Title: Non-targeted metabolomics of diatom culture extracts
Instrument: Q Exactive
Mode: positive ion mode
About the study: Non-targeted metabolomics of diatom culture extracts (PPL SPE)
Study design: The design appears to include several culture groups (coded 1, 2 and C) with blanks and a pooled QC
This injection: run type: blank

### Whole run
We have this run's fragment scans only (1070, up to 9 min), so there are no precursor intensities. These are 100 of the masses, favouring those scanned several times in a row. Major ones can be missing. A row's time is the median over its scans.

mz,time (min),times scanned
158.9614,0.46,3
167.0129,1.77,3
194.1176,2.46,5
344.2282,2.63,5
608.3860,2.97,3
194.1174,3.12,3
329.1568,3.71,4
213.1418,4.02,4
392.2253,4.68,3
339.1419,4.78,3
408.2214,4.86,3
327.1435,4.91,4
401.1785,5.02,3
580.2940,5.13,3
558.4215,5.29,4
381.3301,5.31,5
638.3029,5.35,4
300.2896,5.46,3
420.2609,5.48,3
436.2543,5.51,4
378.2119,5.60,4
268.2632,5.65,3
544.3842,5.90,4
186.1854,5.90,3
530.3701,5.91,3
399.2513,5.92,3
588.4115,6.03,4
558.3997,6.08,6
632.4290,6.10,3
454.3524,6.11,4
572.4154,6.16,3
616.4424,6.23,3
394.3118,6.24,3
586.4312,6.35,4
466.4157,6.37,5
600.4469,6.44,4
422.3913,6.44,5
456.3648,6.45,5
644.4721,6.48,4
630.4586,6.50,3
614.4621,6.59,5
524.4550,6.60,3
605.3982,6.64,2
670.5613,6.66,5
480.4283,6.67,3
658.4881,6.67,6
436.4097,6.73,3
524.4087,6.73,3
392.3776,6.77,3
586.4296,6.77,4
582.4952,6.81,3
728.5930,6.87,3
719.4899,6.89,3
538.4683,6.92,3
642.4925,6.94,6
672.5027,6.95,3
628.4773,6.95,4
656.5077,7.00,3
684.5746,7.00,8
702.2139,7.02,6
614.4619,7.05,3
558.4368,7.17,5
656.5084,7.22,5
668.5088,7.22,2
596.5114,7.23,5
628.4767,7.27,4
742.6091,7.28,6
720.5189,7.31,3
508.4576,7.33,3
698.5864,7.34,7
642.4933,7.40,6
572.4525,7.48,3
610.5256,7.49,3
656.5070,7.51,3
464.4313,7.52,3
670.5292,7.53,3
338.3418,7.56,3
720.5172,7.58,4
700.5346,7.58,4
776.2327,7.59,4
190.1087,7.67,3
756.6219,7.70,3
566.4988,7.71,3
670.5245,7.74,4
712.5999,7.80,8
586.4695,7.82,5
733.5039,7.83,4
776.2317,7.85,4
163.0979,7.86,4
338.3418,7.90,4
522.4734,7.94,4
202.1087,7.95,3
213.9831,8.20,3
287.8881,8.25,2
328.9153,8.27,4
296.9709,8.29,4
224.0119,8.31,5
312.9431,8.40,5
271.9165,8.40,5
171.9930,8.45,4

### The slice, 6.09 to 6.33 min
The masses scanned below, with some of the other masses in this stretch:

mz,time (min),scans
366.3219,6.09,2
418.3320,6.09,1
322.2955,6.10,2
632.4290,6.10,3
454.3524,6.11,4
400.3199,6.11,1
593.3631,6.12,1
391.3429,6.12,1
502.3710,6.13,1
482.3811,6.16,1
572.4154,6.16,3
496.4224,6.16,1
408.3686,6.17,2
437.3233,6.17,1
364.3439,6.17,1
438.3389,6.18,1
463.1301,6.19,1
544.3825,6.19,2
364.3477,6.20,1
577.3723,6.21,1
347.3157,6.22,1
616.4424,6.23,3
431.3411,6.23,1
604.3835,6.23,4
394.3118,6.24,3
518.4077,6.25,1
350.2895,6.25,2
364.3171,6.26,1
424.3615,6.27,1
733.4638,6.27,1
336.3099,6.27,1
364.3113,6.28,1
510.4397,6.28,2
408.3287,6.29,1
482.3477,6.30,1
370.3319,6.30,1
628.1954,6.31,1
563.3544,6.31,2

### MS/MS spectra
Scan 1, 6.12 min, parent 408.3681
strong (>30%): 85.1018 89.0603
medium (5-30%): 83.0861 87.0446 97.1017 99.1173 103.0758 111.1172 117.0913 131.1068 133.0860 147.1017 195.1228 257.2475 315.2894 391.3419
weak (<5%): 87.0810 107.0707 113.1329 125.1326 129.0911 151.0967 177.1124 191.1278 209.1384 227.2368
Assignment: C22H50NO5+; most likely C22H46O5 as [M+NH4]+. No structure assigned. Class: Organooxygen compounds.
Annotated peaks:
- 83.0861 = C6H11+
- 85.1018 = C6H13+
- 87.0446 = C4H7O2+
- 97.1017 = C7H13+
- 99.1173 = C7H15+
- 103.0758 = C5H11O2+
- 107.0707 = C4H11O3+
- 111.1172 = C8H15+
- 117.0913 = C6H13O2+
- 131.1068 = C7H15O2+
- 147.1017 = C7H15O3+
- 195.1228 = C8H19O5+
- 315.2894 = C19H39O3+
- 391.3419 = C22H47O5+ (NH3 lost)
Ranked candidates for C22H46O5 [M+NH4]+:
- CCCCCCCCCCCCOCCOCCOCC(C)OCC(C)O (in silico): 5%
- 2-[2-[2-(2-tetradecoxyethoxy)ethoxy]ethoxy]ethanol, CCCCCCCCCCCCCCOCCOCCOCCOCCO: 5%
- not listed: 90%

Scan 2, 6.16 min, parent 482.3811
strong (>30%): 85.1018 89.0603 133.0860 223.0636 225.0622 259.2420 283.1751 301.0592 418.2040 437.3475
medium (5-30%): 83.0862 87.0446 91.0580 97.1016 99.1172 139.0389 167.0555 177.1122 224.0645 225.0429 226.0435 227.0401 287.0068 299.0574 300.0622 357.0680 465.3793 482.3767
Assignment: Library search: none. No formula scored well. Fragments with one fitting formula: 99.1172 C7H15+, 97.1016 C7H13+, 89.0603 C4H9O2+, 87.0446 C4H7O2+, 85.1018 C6H13+, 83.0862 C6H11+.

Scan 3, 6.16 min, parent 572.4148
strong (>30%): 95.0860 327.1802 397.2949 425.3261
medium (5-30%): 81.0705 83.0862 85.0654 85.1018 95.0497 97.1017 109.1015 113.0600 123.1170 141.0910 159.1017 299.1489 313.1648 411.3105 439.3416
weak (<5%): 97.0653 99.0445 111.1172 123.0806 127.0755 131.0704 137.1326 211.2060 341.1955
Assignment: Tentative composition C31H58NO8+.
Annotated peaks:
- 81.0705 = C6H9+
- 83.0862 = C6H11+
- 85.0654 = C5H9O+
- 85.1018 = C6H13+
- 95.0497 = C6H7O+
- 95.0860 = C7H11+
- 97.1017 = C7H13+
- 109.1015 = C8H13+
- 111.1172 = C8H15+
- 113.0600 = C6H9O2+
- 123.0806 = C8H11O+
- 123.1170 = C9H15+
- 131.0704 = C6H11O3+
- 141.0910 = C8H13O2+
- 159.1017 = C8H15O3+
- 211.2060 = C14H27O+
- 299.1489 = C15H23O6+
- 313.1648 = C16H25O6+
- 327.1802 = C17H27O6+
- 397.2949 = C23H41O5+ (C8H17NO3 lost)
- 411.3105 = C24H43O5+ (C7H15NO3 lost)
- 425.3261 = C25H45O5+ (C6H13NO3 lost)
- 439.3416 = C26H47O5+ (C5H11NO3 lost)

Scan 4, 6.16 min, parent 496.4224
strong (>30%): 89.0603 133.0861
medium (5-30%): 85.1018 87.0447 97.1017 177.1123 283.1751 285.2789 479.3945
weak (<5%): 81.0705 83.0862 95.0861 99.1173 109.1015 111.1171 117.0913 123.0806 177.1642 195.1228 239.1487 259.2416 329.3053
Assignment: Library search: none. No formula scored well. Fragments with one fitting formula: 97.1017 C7H13+, 89.0603 C4H9O2+, 87.0447 C4H7O2+, 85.1018 C6H13+.

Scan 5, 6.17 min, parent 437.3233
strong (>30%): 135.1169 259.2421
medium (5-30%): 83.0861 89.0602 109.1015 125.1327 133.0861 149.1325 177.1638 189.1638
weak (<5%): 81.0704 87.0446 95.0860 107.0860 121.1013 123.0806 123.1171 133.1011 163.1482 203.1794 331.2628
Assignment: Tentative composition C26H45O5+. Another ion of the same compound would help confirm this.
Annotated peaks:
- 83.0861 = C6H11+
- 95.0860 = C7H11+
- 109.1015 = C8H13+
- 123.1171 = C9H15+
- 125.1327 = C9H17+
- 135.1169 = C10H15+
- 149.1325 = C11H17+
- 177.1638 = C13H21+
- 189.1638 = C14H21+
- 259.2421 = C19H31+ (C7H14O5 lost)
- 331.2628 = C22H35O2+ (C4H10O3 lost)

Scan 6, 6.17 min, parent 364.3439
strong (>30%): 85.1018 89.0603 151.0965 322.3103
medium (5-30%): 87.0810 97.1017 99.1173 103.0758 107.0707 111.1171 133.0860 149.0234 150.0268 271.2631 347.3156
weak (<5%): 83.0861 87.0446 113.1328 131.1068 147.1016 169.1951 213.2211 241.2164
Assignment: [M+NH4]+ of C20H42O4; a weak lead is 2-[2-(2-tetradecoxyethoxy)ethoxy]ethanol, CCCCCCCCCCCCCCOCCOCCOCCO or something close to it.
Annotated peaks:
- 83.0861 = C6H11+
- 85.1018 = C6H13+
- 87.0446 = C4H7O2+
- 87.0810 = C5H11O+
- 97.1017 = C7H13+
- 99.1173 = C7H15+
- 103.0758 = C5H11O2+
- 107.0707 = C4H11O3+
- 111.1171 = C8H15+
- 131.1068 = C7H15O2+
- 151.0965 = C6H15O4+
- 271.2631 = C17H35O2+
- 347.3156 = C20H43O4+ (NH3 lost)
Ranked candidates for C20H42O4 [M+NH4]+:
- 2-[2-(2-tetradecoxyethoxy)ethoxy]ethanol, CCCCCCCCCCCCCCOCCOCCOCCO: 35%
- not listed: 65%

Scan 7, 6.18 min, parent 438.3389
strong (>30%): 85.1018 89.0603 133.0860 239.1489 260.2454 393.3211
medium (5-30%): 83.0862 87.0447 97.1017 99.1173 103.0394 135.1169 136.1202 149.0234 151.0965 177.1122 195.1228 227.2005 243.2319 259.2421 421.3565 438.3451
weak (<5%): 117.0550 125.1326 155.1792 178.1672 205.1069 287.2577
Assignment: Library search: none. No formula scored well. Fragments with one fitting formula: 135.1169 C10H15+, 103.0394 C4H7O3+, 99.1173 C7H15+, 97.1017 C7H13+, 89.0603 C4H9O2+, 87.0447 C4H7O2+, 85.1018 C6H13+, 83.0862 C6H11+.

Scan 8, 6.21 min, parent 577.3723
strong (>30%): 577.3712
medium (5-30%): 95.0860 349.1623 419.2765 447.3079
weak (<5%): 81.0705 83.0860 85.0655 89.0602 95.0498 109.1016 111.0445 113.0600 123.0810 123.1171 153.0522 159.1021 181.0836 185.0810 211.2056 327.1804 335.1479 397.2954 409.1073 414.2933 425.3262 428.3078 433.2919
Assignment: Tentative composition C31H54NaO8+.
Annotated peaks:
- 81.0705 = C6H9+
- 83.0860 = C6H11+
- 85.0655 = C5H9O+
- 95.0498 = C6H7O+
- 95.0860 = C7H11+
- 109.1016 = C8H13+
- 111.0445 = C6H7O2+
- 113.0600 = C6H9O2+
- 123.0810 = C8H11O+
- 123.1171 = C9H15+
- 153.0522 = C6H10NaO3+
- 159.1021 = C8H15O3+
- 181.0836 = C8H14NaO3+
- 185.0810 = C9H13O4+
- 211.2056 = C14H27O+
- 335.1479 = C16H24NaO6+
- 349.1623 = C17H26NaO6+
- 419.2765 = C23H40NaO5+ (C8H14O3 lost)
- 433.2919 = C24H42NaO5+ (C7H12O3 lost)
- 447.3079 = C25H44NaO5+ (C6H10O3 lost)
- 577.3712 = C31H54NaO8+ (precursor)

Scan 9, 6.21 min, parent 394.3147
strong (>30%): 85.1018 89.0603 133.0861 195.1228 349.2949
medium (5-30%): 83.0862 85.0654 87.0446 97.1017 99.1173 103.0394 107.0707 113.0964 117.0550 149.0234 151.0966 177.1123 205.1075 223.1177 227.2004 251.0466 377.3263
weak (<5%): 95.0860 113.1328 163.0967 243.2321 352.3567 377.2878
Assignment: C20H44NO6+; most likely C20H40O6 as [M+NH4]+. No structure assigned. Class: Carboxylic acids and derivatives.
Annotated peaks:
- 83.0862 = C6H11+
- 85.0654 = C5H9O+
- 85.1018 = C6H13+
- 87.0446 = C4H7O2+
- 89.0603 = C4H9O2+
- 97.1017 = C7H13+
- 99.1173 = C7H15+
- 103.0394 = C4H7O3+
- 107.0707 = C4H11O3+
- 113.0964 = C7H13O+
- 117.0550 = C5H9O3+
- 133.0861 = C6H13O3+
- 151.0966 = C6H15O4+
- 163.0967 = C7H15O4+
- 177.1123 = C8H17O4+
- 195.1228 = C8H19O5+ (C12H25NO lost)
- 205.1075 = C9H17O5+
- 223.1177 = C9H19O6+ (C11H25N lost)
- 349.2949 = C19H41O5+ (CH3NO lost)
Ranked candidates for C20H40O6 [M+NH4]+:
- CCCCCCCCCCCOCCOCCOCCOCCOC=O (in silico): 11%
- CCCCCCCCC=COCCOCCOCCOCCOCCO (in silico): 3%
- not listed: 86%

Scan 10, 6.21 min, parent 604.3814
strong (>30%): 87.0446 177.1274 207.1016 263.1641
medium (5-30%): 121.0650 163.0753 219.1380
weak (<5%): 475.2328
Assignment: Likely Cc1cc(CCC(=O)OCCOCCOCCOC(=O)CCc2cc(C)c(O)c(C(C)(C)C)c2)cc(C(C)(C)C)c1O (C34H50O8, [M+NH4]+). Class: Benzene and substituted derivatives.
Annotated peaks:
- 87.0446 = C4H7O2+
- 121.0650 = C8H9O+
- 163.0753 = C10H11O2+
- 177.1274 = C12H17O+ (*Cc1cc(C)c(O)c(C(C)(C)C)c1)
- 207.1016 = C12H15O3+
- 219.1380 = C14H19O2+ (*C(=O)CCc1cc(C)c(O)c(C(C)(C)C)c1)
- 263.1641 = C16H23O3+ (*CCOC(=O)CCc1cc(C)c(O)c(C(C)(C)C)c1)
Ranked candidates for C34H50O8 [M+NH4]+:
- Cc1cc(CCC(=O)OCCOCCOCCOC(=O)CCc2cc(C)c(O)c(C(C)(C)C)c2)cc(C(C)(C)C)c1O: 85%
- not listed: 15%

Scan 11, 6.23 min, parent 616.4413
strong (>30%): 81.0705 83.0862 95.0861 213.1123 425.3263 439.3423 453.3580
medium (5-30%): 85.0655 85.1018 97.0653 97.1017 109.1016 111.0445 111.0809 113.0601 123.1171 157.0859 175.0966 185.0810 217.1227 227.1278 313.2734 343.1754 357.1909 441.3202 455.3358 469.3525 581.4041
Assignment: Tentative composition C33H62NO9+.
Annotated peaks:
- 81.0705 = C6H9+
- 83.0862 = C6H11+
- 85.0655 = C5H9O+
- 85.1018 = C6H13+
- 95.0861 = C7H11+
- 97.0653 = C6H9O+
- 97.1017 = C7H13+
- 109.1016 = C8H13+
- 111.0445 = C6H7O2+
- 111.0809 = C7H11O+
- 113.0601 = C6H9O2+
- 123.1171 = C9H15+
- 157.0859 = C8H13O3+
- 175.0966 = C8H15O4+
- 185.0810 = C9H13O4+
- 213.1123 = C11H17O4+
- 217.1227 = C14H17O2+
- 227.1278 = C12H19O4+
- 313.2734 = C19H37O3+
- 343.1754 = C17H27O7+
- 357.1909 = C18H29O7+
- 425.3263 = C25H45O5+ (C8H17NO4 lost)
- 439.3423 = C26H47O5+ (C7H15NO4 lost)
- 441.3202 = C25H45O6+ (C8H17NO3 lost)
- 453.3580 = C27H49O5+ (C6H13NO4 lost)
- 455.3358 = C26H47O6+ (C7H15NO3 lost)
- 469.3525 = C27H49O6+ (C6H13NO3 lost)
- 581.4041 = C33H57O8+ (H2O + NH3 lost)

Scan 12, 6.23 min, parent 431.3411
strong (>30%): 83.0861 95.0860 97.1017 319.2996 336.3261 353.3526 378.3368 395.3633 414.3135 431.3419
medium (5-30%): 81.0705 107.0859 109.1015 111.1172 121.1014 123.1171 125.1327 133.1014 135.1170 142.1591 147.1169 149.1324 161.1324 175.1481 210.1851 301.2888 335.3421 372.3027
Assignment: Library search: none. No formula scored well. Fragments with one fitting formula: 161.1324 C12H17+, 149.1324 C11H17+, 147.1169 C11H15+, 142.1591 C9H20N+, 135.1170 C10H15+, 133.1014 C10H13+, 125.1327 C9H17+, 123.1171 C9H15+, 121.1014 C9H13+, 111.1172 C8H15+, 109.1015 C8H13+, 107.0859 C8H11+, 97.1017 C7H13+, 95.0860 C7H11+, 83.0861 C6H11+, 81.0705 C6H9+.

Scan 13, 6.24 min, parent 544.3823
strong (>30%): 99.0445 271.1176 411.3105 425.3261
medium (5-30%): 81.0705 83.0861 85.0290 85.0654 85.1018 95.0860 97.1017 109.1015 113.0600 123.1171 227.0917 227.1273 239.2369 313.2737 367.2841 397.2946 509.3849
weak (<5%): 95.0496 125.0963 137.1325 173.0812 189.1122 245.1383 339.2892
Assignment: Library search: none. Formula candidates: C29H54NO8+ 0.28. Fragments with one fitting formula: 123.1171 C9H15+, 109.1015 C8H13+, 99.0445 C5H7O2+, 97.1017 C7H13+, 95.0860 C7H11+, 85.1018 C6H13+, 85.0654 C5H9O+, 85.0290 C4H5O2+, 83.0861 C6H11+, 81.0705 C6H9+.

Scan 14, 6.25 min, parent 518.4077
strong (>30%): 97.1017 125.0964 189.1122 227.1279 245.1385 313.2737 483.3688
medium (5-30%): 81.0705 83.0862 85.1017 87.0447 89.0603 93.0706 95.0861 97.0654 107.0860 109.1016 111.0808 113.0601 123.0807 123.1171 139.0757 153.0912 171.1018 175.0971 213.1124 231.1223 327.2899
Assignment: Tentative composition C28H56NO7+.
Annotated peaks:
- 81.0705 = C6H9+
- 83.0862 = C6H11+
- 85.1017 = C6H13+
- 87.0447 = C4H7O2+
- 93.0706 = C7H9+
- 95.0861 = C7H11+
- 97.0654 = C6H9O+
- 97.1017 = C7H13+
- 107.0860 = C8H11+
- 109.1016 = C8H13+
- 111.0808 = C7H11O+
- 113.0601 = C6H9O2+
- 123.0807 = C8H11O+
- 123.1171 = C9H15+
- 125.0964 = C8H13O+
- 139.0757 = C8H11O2+
- 153.0912 = C9H13O2+
- 171.1018 = C9H15O3+
- 175.0971 = C8H15O4+
- 189.1122 = C9H17O4+
- 213.1124 = C11H17O4+
- 227.1279 = C12H19O4+
- 231.1223 = C11H19O5+
- 245.1385 = C12H21O5+
- 313.2737 = C19H37O3+
- 327.2899 = C20H39O3+ (C8H17NO4 lost)
- 483.3688 = C28H51O6+ (H2O + NH3 lost)

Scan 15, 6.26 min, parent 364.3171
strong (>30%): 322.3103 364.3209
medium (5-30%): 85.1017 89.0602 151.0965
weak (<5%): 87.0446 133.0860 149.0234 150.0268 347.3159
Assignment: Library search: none. No formula scored well. Fragments with one fitting formula: 89.0602 C4H9O2+, 85.1017 C6H13+.

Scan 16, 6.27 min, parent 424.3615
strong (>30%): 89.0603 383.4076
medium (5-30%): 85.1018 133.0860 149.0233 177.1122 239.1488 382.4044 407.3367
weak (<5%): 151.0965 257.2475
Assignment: Composition C22H50NO6+; not identified further. Class: Organooxygen compounds.
Annotated peaks:
- 85.1018 = C6H13+
- 239.1488 = C10H23O6+ (C12H27N lost)
- 407.3367 = C22H47O6+ (NH3 lost)

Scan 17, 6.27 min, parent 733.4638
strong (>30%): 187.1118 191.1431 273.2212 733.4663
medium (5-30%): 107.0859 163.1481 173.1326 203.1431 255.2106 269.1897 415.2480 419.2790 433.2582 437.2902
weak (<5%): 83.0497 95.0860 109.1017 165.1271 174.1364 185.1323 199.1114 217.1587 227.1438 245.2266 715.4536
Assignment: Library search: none. Formula candidates: C38H70O11P+ 0.44; C45H65O8+ 0.33; C40H65N2O10+ 0.17. Fragments with one fitting formula: 173.1326 C13H17+, 163.1481 C12H19+, 107.0859 C8H11+.

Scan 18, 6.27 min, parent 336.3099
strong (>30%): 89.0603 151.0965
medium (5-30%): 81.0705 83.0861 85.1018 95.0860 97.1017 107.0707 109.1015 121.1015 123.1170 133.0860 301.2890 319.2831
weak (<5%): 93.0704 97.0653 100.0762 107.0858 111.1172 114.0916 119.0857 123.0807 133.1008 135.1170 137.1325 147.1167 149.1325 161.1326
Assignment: Likely Triethylene Glycol Monododecyl Ether, CCCCCCCCCCCCOCCOCCOCCO or a close isomer (C18H38O4, [M+NH4]+). Class: Organooxygen compounds.
Annotated peaks:
- 81.0705 = C6H9+
- 83.0861 = C6H11+
- 85.1018 = C6H13+
- 95.0860 = C7H11+
- 97.1017 = C7H13+
- 107.0707 = C4H11O3+
- 109.1015 = C8H13+
- 111.1172 = C8H15+
- 121.1015 = C9H13+
- 123.1170 = C9H15+
- 135.1170 = C10H15+
- 151.0965 = C6H15O4+ (C12H27N lost)

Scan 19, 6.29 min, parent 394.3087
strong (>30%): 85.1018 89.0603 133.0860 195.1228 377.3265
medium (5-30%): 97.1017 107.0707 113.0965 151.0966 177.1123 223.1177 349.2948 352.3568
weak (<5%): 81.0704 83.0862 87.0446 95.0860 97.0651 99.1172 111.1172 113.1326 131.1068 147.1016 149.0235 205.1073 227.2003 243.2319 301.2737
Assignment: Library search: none. No formula scored well. Fragments with one fitting formula: 107.0707 C4H11O3+, 97.1017 C7H13+, 89.0603 C4H9O2+, 85.1018 C6H13+.

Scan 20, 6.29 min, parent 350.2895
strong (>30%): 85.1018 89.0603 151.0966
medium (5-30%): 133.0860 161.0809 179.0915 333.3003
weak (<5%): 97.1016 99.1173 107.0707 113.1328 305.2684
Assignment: C18H40NO5+; most likely C18H36O5 as [M+NH4]+. No structure assigned.
Annotated peaks:
- 85.1018 = C6H13+
- 107.0707 = C4H11O3+
- 151.0966 = C6H15O4+ (C12H25NO lost)
- 161.0809 = C7H13O4+
- 179.0915 = C7H15O5+ (C11H25N lost)
Ranked candidates for C18H36O5 [M+NH4]+:
- CCCCCCCCCCCOCCOCCOCCOC=O (in silico): 15%
- not listed: 85%

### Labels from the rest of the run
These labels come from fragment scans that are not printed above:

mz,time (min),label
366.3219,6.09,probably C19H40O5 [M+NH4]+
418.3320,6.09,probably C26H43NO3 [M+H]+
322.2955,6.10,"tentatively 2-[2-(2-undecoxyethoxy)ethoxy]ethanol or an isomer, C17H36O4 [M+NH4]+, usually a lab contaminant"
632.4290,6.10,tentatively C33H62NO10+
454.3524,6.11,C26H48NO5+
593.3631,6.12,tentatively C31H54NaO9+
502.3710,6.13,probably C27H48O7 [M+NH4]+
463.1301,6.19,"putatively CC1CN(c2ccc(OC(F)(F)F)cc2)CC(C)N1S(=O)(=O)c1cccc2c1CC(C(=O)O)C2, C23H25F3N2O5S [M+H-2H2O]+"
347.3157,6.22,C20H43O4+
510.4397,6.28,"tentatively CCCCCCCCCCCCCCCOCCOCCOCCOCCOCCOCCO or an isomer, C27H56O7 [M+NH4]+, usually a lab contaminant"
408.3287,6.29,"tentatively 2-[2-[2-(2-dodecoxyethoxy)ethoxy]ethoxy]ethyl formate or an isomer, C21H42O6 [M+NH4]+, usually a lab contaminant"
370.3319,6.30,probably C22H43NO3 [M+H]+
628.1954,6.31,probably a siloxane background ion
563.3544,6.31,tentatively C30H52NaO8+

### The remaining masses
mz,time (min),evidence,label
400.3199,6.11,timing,probably [M+H-H2O]+ of the molecule that gives 418.3320 (C26H43NO3)
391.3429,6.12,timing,probably [M+H]+ of the molecule that gives 408.3686 (C22H46O5)
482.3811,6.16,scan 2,unknown
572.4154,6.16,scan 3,tentatively C31H58NO8+
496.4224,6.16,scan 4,unknown
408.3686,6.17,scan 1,probably C22H46O5 [M+NH4]+
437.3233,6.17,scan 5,tentatively C26H45O5+
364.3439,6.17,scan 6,"tentatively 2-[2-(2-tetradecoxyethoxy)ethoxy]ethanol or an isomer, C20H42O4 [M+NH4]+, usually a lab contaminant"
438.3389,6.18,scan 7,unknown
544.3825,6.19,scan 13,unknown
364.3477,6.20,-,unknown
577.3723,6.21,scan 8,tentatively C31H54NaO8+
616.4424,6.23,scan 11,tentatively C33H62NO9+
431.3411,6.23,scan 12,unknown
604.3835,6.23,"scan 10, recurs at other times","likely Cc1cc(CCC(=O)OCCOCCOCCOC(=O)CCc2cc(C)c(O)c(C(C)(C)C)c2)cc(C(C)(C)C)c1O, C34H50O8 [M+NH4]+, usually a lab contaminant (perhaps background, or a peak's tail)"
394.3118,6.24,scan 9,probably C20H40O6 [M+NH4]+
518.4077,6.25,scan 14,tentatively C28H56NO7+
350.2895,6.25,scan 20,probably C18H36O5 [M+NH4]+
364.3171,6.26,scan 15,unknown
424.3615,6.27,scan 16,C22H50NO6+
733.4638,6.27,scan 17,unknown
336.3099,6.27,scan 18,"likely Triethylene Glycol Monododecyl Ether or an isomer, C18H38O4 [M+NH4]+, usually a lab contaminant"
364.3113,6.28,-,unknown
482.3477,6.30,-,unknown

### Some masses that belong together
- At 6.09 min, 2 masses probably come from one molecule, C26H43NO3: 418.3320 [M+H]+ and 400.3199 [M+H-H2O]+.
- At 6.17 min, 2 masses probably come from one molecule, C22H46O5: 408.3686 [M+NH4]+ and 391.3429 [M+H]+.